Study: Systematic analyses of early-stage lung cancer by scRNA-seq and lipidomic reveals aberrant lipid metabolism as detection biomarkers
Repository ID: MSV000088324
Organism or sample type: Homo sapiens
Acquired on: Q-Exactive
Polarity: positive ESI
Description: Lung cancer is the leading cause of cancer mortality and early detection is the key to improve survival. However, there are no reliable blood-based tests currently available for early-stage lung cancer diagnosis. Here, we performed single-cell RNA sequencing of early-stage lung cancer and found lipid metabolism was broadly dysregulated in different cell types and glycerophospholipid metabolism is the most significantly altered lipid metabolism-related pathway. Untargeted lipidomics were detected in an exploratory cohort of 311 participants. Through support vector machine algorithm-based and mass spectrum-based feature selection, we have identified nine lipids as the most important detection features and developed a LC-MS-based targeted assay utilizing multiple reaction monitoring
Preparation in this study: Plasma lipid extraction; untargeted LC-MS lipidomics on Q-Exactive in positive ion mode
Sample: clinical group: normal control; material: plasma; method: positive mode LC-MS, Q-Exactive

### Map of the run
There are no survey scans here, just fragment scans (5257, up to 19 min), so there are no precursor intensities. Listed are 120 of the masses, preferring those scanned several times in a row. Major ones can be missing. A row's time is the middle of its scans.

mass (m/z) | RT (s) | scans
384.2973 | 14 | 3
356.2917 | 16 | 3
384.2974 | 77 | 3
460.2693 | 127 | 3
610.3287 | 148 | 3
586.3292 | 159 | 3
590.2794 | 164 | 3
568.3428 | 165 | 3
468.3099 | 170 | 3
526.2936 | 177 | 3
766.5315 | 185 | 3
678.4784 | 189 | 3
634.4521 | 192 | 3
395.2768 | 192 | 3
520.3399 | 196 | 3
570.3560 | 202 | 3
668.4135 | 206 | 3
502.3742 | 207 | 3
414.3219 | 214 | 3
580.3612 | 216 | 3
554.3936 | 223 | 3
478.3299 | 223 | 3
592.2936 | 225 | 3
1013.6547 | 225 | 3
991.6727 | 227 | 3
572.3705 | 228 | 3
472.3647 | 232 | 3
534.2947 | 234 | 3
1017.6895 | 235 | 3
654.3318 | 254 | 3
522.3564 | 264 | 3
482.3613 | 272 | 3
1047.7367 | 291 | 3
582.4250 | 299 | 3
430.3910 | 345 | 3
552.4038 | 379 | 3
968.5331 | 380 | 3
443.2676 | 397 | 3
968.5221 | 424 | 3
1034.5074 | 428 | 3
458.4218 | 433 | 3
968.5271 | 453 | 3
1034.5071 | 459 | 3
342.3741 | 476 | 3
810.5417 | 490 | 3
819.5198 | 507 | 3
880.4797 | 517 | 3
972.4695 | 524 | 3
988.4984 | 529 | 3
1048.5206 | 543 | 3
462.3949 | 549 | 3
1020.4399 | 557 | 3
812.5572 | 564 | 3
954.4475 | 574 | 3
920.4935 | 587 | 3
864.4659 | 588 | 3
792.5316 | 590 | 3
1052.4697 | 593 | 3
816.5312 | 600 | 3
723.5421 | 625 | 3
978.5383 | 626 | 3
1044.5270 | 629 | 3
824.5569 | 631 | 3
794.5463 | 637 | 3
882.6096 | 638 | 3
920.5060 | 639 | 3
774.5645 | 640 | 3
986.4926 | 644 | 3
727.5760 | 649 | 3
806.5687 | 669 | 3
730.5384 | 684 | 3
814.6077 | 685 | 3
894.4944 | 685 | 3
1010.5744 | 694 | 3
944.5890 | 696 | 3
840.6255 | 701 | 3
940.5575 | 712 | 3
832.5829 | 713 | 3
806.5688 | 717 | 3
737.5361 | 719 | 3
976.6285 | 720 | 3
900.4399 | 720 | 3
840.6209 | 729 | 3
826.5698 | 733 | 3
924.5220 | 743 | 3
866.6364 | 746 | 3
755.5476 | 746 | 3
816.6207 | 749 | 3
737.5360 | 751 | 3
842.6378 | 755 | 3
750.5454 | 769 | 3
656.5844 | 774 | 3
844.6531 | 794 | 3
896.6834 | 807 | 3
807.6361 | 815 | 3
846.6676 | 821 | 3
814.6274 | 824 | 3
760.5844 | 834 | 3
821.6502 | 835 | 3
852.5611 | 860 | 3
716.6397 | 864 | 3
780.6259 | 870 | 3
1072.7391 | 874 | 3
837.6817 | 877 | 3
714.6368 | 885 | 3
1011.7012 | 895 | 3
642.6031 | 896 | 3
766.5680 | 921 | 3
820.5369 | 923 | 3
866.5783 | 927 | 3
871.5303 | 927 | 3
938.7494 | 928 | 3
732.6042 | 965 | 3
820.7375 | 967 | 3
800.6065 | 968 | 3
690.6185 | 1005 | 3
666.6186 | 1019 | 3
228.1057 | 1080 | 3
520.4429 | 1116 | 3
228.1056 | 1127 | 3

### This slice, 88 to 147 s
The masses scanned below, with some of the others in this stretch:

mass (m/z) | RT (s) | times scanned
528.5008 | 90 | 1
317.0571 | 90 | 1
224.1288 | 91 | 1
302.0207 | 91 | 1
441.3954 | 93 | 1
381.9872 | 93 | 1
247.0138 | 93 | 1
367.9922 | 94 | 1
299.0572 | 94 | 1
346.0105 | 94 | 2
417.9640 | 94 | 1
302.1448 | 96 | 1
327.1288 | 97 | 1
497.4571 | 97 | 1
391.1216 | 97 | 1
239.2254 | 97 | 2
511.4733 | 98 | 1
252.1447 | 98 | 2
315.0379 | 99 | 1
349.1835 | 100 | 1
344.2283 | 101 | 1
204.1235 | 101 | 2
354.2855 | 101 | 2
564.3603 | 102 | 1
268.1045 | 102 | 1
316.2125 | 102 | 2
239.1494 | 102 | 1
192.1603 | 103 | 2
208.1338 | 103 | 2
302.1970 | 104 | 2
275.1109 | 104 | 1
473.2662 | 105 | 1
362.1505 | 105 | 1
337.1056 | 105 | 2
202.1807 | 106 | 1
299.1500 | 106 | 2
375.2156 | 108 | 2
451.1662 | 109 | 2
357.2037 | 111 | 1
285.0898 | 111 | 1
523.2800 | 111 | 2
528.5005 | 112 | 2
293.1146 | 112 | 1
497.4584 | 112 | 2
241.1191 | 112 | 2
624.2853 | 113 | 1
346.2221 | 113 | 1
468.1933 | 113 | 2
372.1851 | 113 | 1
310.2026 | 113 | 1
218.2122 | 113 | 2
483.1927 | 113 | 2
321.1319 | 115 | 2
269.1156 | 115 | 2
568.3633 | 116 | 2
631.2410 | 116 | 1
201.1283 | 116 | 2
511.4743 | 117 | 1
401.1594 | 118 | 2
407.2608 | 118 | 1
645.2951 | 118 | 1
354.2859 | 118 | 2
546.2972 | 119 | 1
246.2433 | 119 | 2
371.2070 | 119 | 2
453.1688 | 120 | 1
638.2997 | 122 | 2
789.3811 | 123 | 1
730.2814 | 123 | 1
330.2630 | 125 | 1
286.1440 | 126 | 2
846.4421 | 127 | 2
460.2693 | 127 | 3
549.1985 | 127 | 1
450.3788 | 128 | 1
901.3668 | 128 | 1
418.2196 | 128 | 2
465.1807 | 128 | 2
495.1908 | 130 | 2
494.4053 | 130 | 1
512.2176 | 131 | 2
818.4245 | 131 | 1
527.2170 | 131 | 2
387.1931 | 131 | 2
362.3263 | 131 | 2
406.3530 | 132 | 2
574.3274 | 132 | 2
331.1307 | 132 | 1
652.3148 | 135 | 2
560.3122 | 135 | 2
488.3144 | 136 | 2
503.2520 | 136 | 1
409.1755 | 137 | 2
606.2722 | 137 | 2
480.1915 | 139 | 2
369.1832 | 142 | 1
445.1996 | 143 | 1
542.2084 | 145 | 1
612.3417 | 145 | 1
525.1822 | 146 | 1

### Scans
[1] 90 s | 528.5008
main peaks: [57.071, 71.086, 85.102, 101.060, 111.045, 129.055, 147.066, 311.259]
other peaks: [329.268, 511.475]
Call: C32H66NO4+; most likely C32H62O4 as [M+NH4]+. No structure assigned. Likely class: Fatty Acyls.
Annotated peaks: 57.071 C4H9+; 71.086 C5H11+; 85.102 C6H13+; 101.060 C5H9O2+; 111.045 C6H7O2+; 129.055 C6H9O3+; 147.066 C6H11O4+; 329.268 C19H37O4+; 511.475 C32H63O4+
Possible structures for C32H62O4 [M+NH4]+ (probability): bis(11-methyldodecyl) hexanedioate, CC(C)CCCCCCCCCCOC(=O)CCCCC(=O)OCCCCCCCCCCC(C)C 0.23; ditridecyl hexanedioate, CCCCCCCCCCCCCOC(=O)CCCCC(=O)OCCCCCCCCCCCCC 0.06; bis(3-butylnonyl) hexanedioate, CCCCCCC(CCCC)CCOC(=O)CCCCC(=O)OCCC(CCCC)CCCCCC 0.05; something else 0.66

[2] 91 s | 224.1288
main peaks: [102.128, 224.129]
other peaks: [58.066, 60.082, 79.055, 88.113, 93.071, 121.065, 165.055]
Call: The ion is C12H18NO3+.

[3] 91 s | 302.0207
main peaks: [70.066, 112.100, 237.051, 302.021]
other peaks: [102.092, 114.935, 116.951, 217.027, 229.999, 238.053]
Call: Small ions: 70.066 C4H8N+. Commonly read as 70.066 (proline immonium), though other structures fit.

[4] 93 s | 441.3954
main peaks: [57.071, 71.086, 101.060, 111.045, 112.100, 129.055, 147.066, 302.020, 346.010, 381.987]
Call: The ion is C27H53O4+. A better scan would help confirm this. Some main peaks are unassigned, so the spectrum may be mixed.

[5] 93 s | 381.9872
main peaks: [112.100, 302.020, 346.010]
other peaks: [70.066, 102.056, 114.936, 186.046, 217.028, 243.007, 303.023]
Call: Reads as iron adduct ion (FeC13H12NO9+).

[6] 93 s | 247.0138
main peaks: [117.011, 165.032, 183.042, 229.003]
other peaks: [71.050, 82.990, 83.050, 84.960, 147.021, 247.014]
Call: C5H13O7P2+; most likely C5H12O7P2 as [M+H]+. No structure assigned.
Annotated peaks: 71.050 C4H7O+; 82.990 H4O3P+; 83.050 C5H7O+; 147.021 C5H8O3P+; 165.032 C5H10O4P+; 229.003 C5H11O6P2+; 247.014 C5H13O7P2+ (precursor)

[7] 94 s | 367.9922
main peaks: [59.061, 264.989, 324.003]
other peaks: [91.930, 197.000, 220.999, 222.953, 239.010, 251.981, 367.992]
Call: Reads as metal adduct ion. A better scan would help confirm this.

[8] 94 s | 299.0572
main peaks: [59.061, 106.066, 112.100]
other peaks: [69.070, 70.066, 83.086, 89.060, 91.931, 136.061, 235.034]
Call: Small ions: 106.066 C7H8N+, 89.060 C4H9O2+, 83.086 C6H11+, 70.066 C4H8N+, 69.070 C5H9+, 59.061 C2H7N2+. Commonly read as 89.060 (polyethylene glycol unit), 70.066 (proline immonium), though other structures fit. Candidate ion formulas, none certain: C16H12ClN2O2+, score 0.15.

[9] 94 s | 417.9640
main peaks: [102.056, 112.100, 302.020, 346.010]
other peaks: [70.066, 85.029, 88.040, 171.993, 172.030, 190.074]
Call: Small ions: 102.056 C4H8NO2+, 88.040 C3H6NO2+, 85.029 C4H5O2+, 70.066 C4H8N+.

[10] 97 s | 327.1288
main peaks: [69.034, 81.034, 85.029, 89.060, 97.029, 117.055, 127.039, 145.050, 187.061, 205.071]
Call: C12H23O10+; most likely C12H22O10 as [M+H]+. No structure assigned.
Annotated peaks: 69.034 C4H5O+; 81.034 C5H5O+; 85.029 C4H5O2+; 89.060 C4H9O2+; 97.029 C5H5O2+; 117.055 C5H9O3+; 127.039 C6H7O3+; 145.050 C6H9O4+; 205.071 C8H13O6+

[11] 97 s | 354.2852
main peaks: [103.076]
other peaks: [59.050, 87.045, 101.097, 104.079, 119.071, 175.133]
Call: C17H40NO6+; most likely C17H36O6 as [M+NH4]+. No structure assigned. Likely class: Organooxygen compounds.
Annotated peaks: 59.050 C3H7O+; 87.045 C4H7O2+; 103.076 C5H11O2+; 175.133 C9H19O3+
Possible structures for C17H36O6 [M+NH4]+ (probability): CCCCOCCOCCOCOCCOCCOCCCC 0.42; something else 0.58

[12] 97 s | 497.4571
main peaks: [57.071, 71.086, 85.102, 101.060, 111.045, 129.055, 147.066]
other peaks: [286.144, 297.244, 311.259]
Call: The ion is C31H61O4+. Likely class: Fatty Acyls.
Annotated peaks: 57.071 C4H9+; 71.086 C5H11+; 85.102 C6H13+; 101.060 C5H9O2+; 111.045 C6H7O2+; 129.055 C6H9O3+; 147.066 C6H11O4+; 297.244 C18H33O3+; 311.259 C19H35O3+

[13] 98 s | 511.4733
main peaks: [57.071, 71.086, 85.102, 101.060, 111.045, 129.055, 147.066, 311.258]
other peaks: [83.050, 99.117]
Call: The ion is C32H63O4+. Likely class: Fatty Acyls.
Annotated peaks: 57.071 C4H9+; 71.086 C5H11+; 83.050 C5H7O+; 85.102 C6H13+; 99.117 C7H15+; 101.060 C5H9O2+; 111.045 C6H7O2+; 129.055 C6H9O3+; 147.066 C6H11O4+; 311.258 C19H35O3+

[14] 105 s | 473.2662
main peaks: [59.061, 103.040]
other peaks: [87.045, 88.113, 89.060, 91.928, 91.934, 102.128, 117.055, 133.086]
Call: Small ions: 117.055 C5H9O3+, 103.040 C4H7O3+, 102.128 C6H16N+, 89.060 C4H9O2+, 88.113 C5H14N+, 87.045 C4H7O2+, 59.061 C2H7N2+. Commonly read as 89.060 (polyethylene glycol unit), though other structures fit.

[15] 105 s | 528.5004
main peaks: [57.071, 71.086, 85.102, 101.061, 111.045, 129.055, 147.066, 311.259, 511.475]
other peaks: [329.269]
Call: C32H66NO4+; most likely C32H62O4 as [M+NH4]+. No structure assigned. Likely class: Fatty Acyls.
Annotated peaks: 57.071 C4H9+; 71.086 C5H11+; 85.102 C6H13+; 101.061 C5H9O2+; 111.045 C6H7O2+; 129.055 C6H9O3+; 147.066 C6H11O4+; 329.269 C19H37O4+; 511.475 C32H63O4+
Possible structures for C32H62O4 [M+NH4]+ (probability): bis(11-methyldodecyl) hexanedioate, CC(C)CCCCCCCCCCOC(=O)CCCCC(=O)OCCCCCCCCCCC(C)C 0.23; ditridecyl hexanedioate, CCCCCCCCCCCCCOC(=O)CCCCC(=O)OCCCCCCCCCCCCC 0.06; bis(3-butylnonyl) hexanedioate, CCCCCCC(CCCC)CCOC(=O)CCCCC(=O)OCCC(CCCC)CCCCCC 0.05; something else 0.66

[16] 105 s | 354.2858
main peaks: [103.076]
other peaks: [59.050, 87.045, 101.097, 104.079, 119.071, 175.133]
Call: C17H40NO6+; most likely C17H36O6 as [M+NH4]+. No structure assigned. Likely class: Organooxygen compounds.
Annotated peaks: 59.050 C3H7O+; 87.045 C4H7O2+; 103.076 C5H11O2+; 175.133 C9H19O3+
Possible structures for C17H36O6 [M+NH4]+ (probability): CCCCOCCOCCOCOCCOCCOCCCC 0.42; something else 0.58

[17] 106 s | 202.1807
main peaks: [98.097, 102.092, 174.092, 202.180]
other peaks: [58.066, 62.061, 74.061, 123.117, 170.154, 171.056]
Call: C11H24NO2+; most likely C11H23NO2 as [M+H]+. No structure assigned.
Annotated peaks: 58.066 C3H8N+; 62.061 C2H8NO+; 74.061 C3H8NO+; 98.097 C6H12N+; 102.092 C5H12NO+; 123.117 C9H15+; 170.154 C10H20NO+; 202.180 C11H24NO2+ (precursor)

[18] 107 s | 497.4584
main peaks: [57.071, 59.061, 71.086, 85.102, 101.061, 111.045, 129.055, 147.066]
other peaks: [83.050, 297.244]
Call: The ion is C31H61O4+. Likely class: Fatty Acyls.
Annotated peaks: 57.071 C4H9+; 71.086 C5H11+; 83.050 C5H7O+; 85.102 C6H13+; 101.061 C5H9O2+; 111.045 C6H7O2+; 129.055 C6H9O3+; 147.066 C6H11O4+; 297.244 C18H33O3+

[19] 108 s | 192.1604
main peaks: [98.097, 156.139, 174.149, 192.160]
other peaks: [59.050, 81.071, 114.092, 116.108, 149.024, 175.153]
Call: [M+H]+ of Triisopropanolamine (C9H21NO3); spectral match. CC(O)CN(CC(C)O)CC(C)O.
Annotated peaks: 59.050 C3H7O+; 81.071 C6H9+; 98.097 C6H12N+; 114.092 C6H12NO+; 116.108 C6H14NO+; 156.139 C9H18NO+; 174.149 C9H20NO2+; 192.160 C9H22NO3+ (precursor)

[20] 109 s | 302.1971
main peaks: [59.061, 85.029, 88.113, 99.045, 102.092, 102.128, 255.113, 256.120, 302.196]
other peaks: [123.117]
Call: [M+H]+ of CAR 8:1;O, C15H27NO5 (rule-based lipid annotation).
Annotated peaks: 85.029 C4H5O2+; 88.113 C5H14N+; 99.045 C5H7O2+; 102.092 C5H12NO+; 102.128 C6H16N+; 123.117 C9H15+; 302.196 C15H28NO5+ (precursor)

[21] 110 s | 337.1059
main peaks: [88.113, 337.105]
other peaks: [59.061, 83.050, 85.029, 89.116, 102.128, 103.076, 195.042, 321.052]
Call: Tentative composition C15H22KO6+. Another ion of the same compound would help confirm this.

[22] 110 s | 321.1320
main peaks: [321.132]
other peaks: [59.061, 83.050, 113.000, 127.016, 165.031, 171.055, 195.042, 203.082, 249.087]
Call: Small ions: 59.061 C2H7N2+.

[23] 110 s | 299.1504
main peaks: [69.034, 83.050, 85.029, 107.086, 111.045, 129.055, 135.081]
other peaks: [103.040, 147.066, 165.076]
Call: C15H23O6+; most likely C15H22O6 as [M+H]+. No structure assigned.
Annotated peaks: 69.034 C4H5O+; 83.050 C5H7O+; 85.029 C4H5O2+; 103.040 C4H7O3+; 107.086 C8H11+; 111.045 C6H7O2+; 129.055 C6H9O3+; 135.081 C9H11O+; 147.066 C6H11O4+; 165.076 C6H13O5+
Possible structures for C15H22O6 [M+H]+ (probability): Cc1ccc(C2OCC(O)C(C(O)C(O)CO)O2)cc1C 0.14; Cc1ccc(C2OC(CO)C(O)C(C(O)CO)O2)cc1C 0.11; Cc1ccc(C2OCC(O)C(C(O)C(O)CO)O2)c(C)c1 0.05; something else 0.70

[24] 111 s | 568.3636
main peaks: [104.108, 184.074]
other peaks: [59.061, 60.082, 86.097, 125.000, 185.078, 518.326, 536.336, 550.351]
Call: C27H55NO9P+; most likely C27H54NO9P as [M+H]+. No structure assigned. Likely class: Glycerophospholipids.
Annotated peaks: 60.082 C3H10N+; 86.097 C5H12N+; 104.108 C5H14NO+; 125.000 C2H6O4P+; 518.326 C26H49NO7P+; 536.336 C26H51NO8P+; 550.351 C27H53NO8P+
Possible structures for C27H54NO9P [M+H]+ (probability): COC(=O)CCCCCCCCCCCCCCCCC(=O)OCC(O)COP(=O)([O-])OCC[N+](C)(C)C (in silico) 0.14; something else 0.86

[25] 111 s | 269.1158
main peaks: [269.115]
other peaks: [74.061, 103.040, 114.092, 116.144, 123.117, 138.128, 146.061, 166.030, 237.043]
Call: Small ions: 123.117 C9H15+, 116.144 C7H18N+, 103.040 C4H7O3+, 74.061 C3H8NO+.

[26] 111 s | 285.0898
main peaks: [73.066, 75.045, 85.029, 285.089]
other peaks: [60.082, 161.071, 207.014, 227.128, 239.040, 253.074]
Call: Small ions: 85.029 C4H5O2+, 75.045 C3H7O2+, 60.082 C3H10N+. Commonly read as 85.029 (the acylcarnitine marker), though other structures fit. Candidate ion formulas, none certain: C12H17N2O4S+, score 0.32.

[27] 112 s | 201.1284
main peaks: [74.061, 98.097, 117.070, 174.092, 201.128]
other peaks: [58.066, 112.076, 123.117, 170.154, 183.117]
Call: Tentative composition C14H17O+.

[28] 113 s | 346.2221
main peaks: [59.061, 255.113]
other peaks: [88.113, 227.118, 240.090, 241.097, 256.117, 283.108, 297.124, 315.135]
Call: Tentative composition C17H32NO6+. This spectrum alone may not be enough to confirm it. Some main peaks are unassigned, so the spectrum may be mixed.

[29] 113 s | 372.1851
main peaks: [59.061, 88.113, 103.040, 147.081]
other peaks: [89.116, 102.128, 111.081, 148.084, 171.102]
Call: Small ions: 103.040 C4H7O3+, 102.128 C6H16N+, 88.113 C5H14N+, 59.061 C2H7N2+.

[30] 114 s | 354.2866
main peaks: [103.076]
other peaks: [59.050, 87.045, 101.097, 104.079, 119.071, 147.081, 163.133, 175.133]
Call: C17H40NO6+; most likely C17H36O6 as [M+NH4]+. No structure assigned. Likely class: Organooxygen compounds.
Annotated peaks: 59.050 C3H7O+; 87.045 C4H7O2+; 103.076 C5H11O2+; 175.133 C9H19O3+
Possible structures for C17H36O6 [M+NH4]+ (probability): CCCCOCCOCCOCOCCOCCOCCCC 0.42; something else 0.58

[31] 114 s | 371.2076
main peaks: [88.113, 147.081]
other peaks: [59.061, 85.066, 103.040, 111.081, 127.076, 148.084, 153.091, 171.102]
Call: Candidate ion formulas, none certain: C20H27N4O3+, score 0.51; C18H32N2O4P+, score 0.13. Top candidate: [M+H]+ of C20H26N4O3. Under C20H27N4O3+: assigned ions: 171.102 C9H15O3+, 153.091 C9H13O2+, 147.081 C10H11O+, 127.076 C7H11O2+, 111.081 C7H11O+, 103.040 C4H7O3+, 88.113 C5H14N+, 85.066 C5H9O+, 59.061 C2H7N2+.

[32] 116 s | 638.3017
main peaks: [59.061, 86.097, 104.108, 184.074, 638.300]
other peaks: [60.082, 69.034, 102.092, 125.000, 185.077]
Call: Small ions: 104.108 C5H14NO+, 86.097 C5H12N+, 60.082 C3H10N+, 59.061 C2H7N2+. Commonly read as 104.108 (choline), though other structures fit.

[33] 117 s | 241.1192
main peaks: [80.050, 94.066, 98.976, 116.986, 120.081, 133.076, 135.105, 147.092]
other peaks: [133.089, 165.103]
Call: Small ions: 94.066 C6H8N+, 80.050 C5H6N+.

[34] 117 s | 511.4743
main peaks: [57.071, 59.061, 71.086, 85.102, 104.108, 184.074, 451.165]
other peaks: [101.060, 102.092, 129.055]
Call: Small ions: 104.108 C5H14NO+, 85.102 C6H13+, 71.086 C5H11+, 59.061 C2H7N2+, 57.071 C4H9+. Commonly read as 104.108 (choline), though other structures fit.

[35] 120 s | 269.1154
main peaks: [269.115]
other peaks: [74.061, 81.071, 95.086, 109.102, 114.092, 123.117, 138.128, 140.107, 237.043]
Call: Small ions: 95.086 C7H11+, 81.071 C6H9+, 74.061 C3H8NO+.

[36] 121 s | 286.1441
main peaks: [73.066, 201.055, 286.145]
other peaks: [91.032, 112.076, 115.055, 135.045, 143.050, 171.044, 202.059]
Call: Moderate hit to Piperine, O=C(C=CC=Cc1ccc2c(c1)OCO2)N1CCCCC1; C17H19NO3 as [M+H]+. The formula is firmer than the structure. (Alkaloids and derivatives).
Annotated peaks: 112.076 C6H10NO+; 115.055 C9H7+; 135.045 C8H7O2+; 143.050 C10H7O+; 171.044 C11H7O2+; 201.055 C12H9O3+; 286.145 C17H20NO3+ (precursor)

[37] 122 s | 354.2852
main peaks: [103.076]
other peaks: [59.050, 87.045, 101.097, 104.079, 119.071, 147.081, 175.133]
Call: C17H40NO6+; most likely C17H36O6 as [M+NH4]+. No structure assigned. Likely class: Organooxygen compounds.
Annotated peaks: 59.050 C3H7O+; 87.045 C4H7O2+; 103.076 C5H11O2+; 147.081 C10H11O+; 175.133 C9H19O3+
Possible structures for C17H36O6 [M+NH4]+ (probability): CCCCOCCOCCOCOCCOCCOCCCC 0.42; something else 0.58

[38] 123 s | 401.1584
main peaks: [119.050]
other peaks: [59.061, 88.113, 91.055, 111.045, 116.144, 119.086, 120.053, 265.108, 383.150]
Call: C22H25O7+; most likely C22H24O7 as [M+H]+. No structure assigned. Likely class: Benzene and substituted derivatives.
Annotated peaks: 91.055 C7H7+; 111.045 C6H7O2+; 119.050 C8H7O+; 119.086 C9H11+; 265.108 C14H17O5+; 383.150 C22H23O6+
Possible structures for C22H24O7 [M+H]+ (probability): Cc1ccc(C(=O)OCC2OC(O)C(C)(O)C2OC(=O)c2ccc(C)cc2)cc1 0.28; something else 0.72

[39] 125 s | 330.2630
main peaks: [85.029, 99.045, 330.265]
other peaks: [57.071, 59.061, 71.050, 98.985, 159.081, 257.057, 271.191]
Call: The ion is C18H36NO4+. Likely class: Fatty Acyls.
Annotated peaks: 57.071 C4H9+; 71.050 C4H7O+; 85.029 C4H5O2+; 99.045 C5H7O2+; 159.081 C11H11O+; 271.191 C15H27O4+; 330.265 C18H36NO4+ (precursor)

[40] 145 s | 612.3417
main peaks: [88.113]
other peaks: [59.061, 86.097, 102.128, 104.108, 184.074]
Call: Small ions: 104.108 C5H14NO+, 88.113 C5H14N+, 59.061 C2H7N2+.

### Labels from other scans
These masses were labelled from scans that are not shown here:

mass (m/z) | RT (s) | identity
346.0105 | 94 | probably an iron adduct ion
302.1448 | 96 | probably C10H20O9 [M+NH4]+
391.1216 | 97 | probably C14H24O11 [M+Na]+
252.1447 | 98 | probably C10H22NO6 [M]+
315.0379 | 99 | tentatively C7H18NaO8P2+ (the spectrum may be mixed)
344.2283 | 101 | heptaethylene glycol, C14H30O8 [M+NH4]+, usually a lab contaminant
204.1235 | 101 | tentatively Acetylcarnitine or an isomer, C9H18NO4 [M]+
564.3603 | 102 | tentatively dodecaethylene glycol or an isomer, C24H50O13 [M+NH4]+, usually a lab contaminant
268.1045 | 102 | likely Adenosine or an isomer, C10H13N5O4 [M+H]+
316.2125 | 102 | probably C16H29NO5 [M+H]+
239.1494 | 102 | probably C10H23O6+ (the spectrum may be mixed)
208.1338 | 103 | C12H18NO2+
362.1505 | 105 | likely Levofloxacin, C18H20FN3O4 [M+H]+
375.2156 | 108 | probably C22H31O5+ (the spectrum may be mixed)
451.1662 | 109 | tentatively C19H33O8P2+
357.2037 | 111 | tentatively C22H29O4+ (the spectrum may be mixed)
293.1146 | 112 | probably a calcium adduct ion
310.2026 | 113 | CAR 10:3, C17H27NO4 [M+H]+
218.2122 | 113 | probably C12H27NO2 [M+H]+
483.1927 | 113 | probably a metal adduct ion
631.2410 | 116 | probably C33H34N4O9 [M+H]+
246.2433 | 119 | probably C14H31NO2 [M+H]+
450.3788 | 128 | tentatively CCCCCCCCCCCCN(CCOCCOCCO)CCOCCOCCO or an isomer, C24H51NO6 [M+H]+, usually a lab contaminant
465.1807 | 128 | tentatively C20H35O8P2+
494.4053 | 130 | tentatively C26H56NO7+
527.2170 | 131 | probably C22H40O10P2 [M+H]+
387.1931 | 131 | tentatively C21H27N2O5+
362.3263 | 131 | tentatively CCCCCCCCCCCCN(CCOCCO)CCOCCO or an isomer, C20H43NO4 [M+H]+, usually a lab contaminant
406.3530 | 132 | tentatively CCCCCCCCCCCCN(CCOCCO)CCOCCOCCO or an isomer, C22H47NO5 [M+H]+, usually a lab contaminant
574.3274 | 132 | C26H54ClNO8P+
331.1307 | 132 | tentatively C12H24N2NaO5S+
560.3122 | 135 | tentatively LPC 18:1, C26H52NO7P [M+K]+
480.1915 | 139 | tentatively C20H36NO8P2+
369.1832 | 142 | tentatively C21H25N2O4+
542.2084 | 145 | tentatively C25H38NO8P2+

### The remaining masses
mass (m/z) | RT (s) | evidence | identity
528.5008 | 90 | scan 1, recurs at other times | probably C32H62O4 [M+NH4]+ (perhaps background, or a peak's tail)
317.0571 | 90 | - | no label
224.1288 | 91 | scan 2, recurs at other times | probably C12H18NO3+ (perhaps background, or a peak's tail)
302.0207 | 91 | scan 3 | no label
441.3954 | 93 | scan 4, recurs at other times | probably C27H53O4+ (the spectrum may be mixed) (perhaps background, or a peak's tail)
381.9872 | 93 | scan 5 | probably an iron adduct ion
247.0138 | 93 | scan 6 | probably C5H12O7P2 [M+H]+
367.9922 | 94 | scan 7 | probably a metal adduct ion
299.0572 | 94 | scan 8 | no label
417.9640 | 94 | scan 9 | no label
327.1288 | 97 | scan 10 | probably C12H22O10 [M+H]+
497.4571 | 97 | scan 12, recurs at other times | C31H61O4+ (perhaps background, or a peak's tail)
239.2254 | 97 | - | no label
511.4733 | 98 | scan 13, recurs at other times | C32H63O4+ (perhaps background, or a peak's tail)
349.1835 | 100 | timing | probably [M+Na]+ of the molecule that gives 344.2283 (heptaethylene glycol), usually a lab contaminant
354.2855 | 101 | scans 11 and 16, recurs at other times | probably C17H36O6 [M+NH4]+ (perhaps background, or a peak's tail)
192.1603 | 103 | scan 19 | putatively Triisopropanolamine, C9H21NO3 [M+H]+, usually a lab contaminant
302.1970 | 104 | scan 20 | CAR 8:1;O, C15H27NO5 [M+H]+
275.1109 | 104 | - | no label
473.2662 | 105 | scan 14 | no label
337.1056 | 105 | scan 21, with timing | probably [M+K]+ of the molecule that gives 299.1500 (C15H22O6)
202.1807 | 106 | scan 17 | probably C11H23NO2 [M+H]+
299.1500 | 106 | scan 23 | probably C15H22O6 [M+H]+
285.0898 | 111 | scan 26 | no label
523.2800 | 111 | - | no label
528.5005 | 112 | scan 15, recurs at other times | probably C32H62O4 [M+NH4]+ (perhaps background, or a peak's tail)
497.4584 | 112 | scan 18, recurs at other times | C31H61O4+ (perhaps background, or a peak's tail)
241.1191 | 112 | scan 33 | no label
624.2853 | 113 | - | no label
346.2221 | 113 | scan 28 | tentatively C17H32NO6+ (the spectrum may be mixed)
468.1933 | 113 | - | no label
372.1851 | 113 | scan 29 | no label
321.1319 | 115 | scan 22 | no label
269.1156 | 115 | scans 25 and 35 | no label
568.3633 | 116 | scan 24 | probably C27H54NO9P [M+H]+
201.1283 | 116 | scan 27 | tentatively C14H17O+
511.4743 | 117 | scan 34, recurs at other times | no label (perhaps background, or a peak's tail)
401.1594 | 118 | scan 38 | probably C22H24O7 [M+H]+
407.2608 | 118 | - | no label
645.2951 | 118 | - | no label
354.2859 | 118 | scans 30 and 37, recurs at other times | probably C17H36O6 [M+NH4]+ (perhaps background, or a peak's tail)
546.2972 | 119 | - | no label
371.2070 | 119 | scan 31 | no label
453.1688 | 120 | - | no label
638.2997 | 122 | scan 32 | no label
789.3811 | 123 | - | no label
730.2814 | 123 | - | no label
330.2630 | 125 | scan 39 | C18H36NO4+
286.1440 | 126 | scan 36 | tentatively Piperine or an isomer, C17H19NO3 [M+H]+
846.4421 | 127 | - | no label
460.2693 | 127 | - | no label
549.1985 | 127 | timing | probably [M+Na]+ of the molecule that gives 527.2170 (C22H40O10P2)
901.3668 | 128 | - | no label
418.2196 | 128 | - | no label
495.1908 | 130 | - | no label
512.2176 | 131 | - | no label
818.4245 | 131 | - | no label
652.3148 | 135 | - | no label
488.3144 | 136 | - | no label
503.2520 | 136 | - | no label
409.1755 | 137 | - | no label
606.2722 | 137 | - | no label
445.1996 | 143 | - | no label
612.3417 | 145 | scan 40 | no label
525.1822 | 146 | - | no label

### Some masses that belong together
- At 101 s, 2 masses probably come from one molecule, heptaethylene glycol (C14H30O8), usually a lab contaminant: 344.2283 [M+NH4]+ and 349.1835 [M+Na]+.
- At 106 s, 2 masses probably come from one molecule, C15H22O6: 299.1500 [M+H]+ and 337.1056 [M+K]+.
- At 131 s, 2 masses probably come from one molecule, C22H40O10P2: 527.2170 [M+H]+ and 549.1985 [M+Na]+.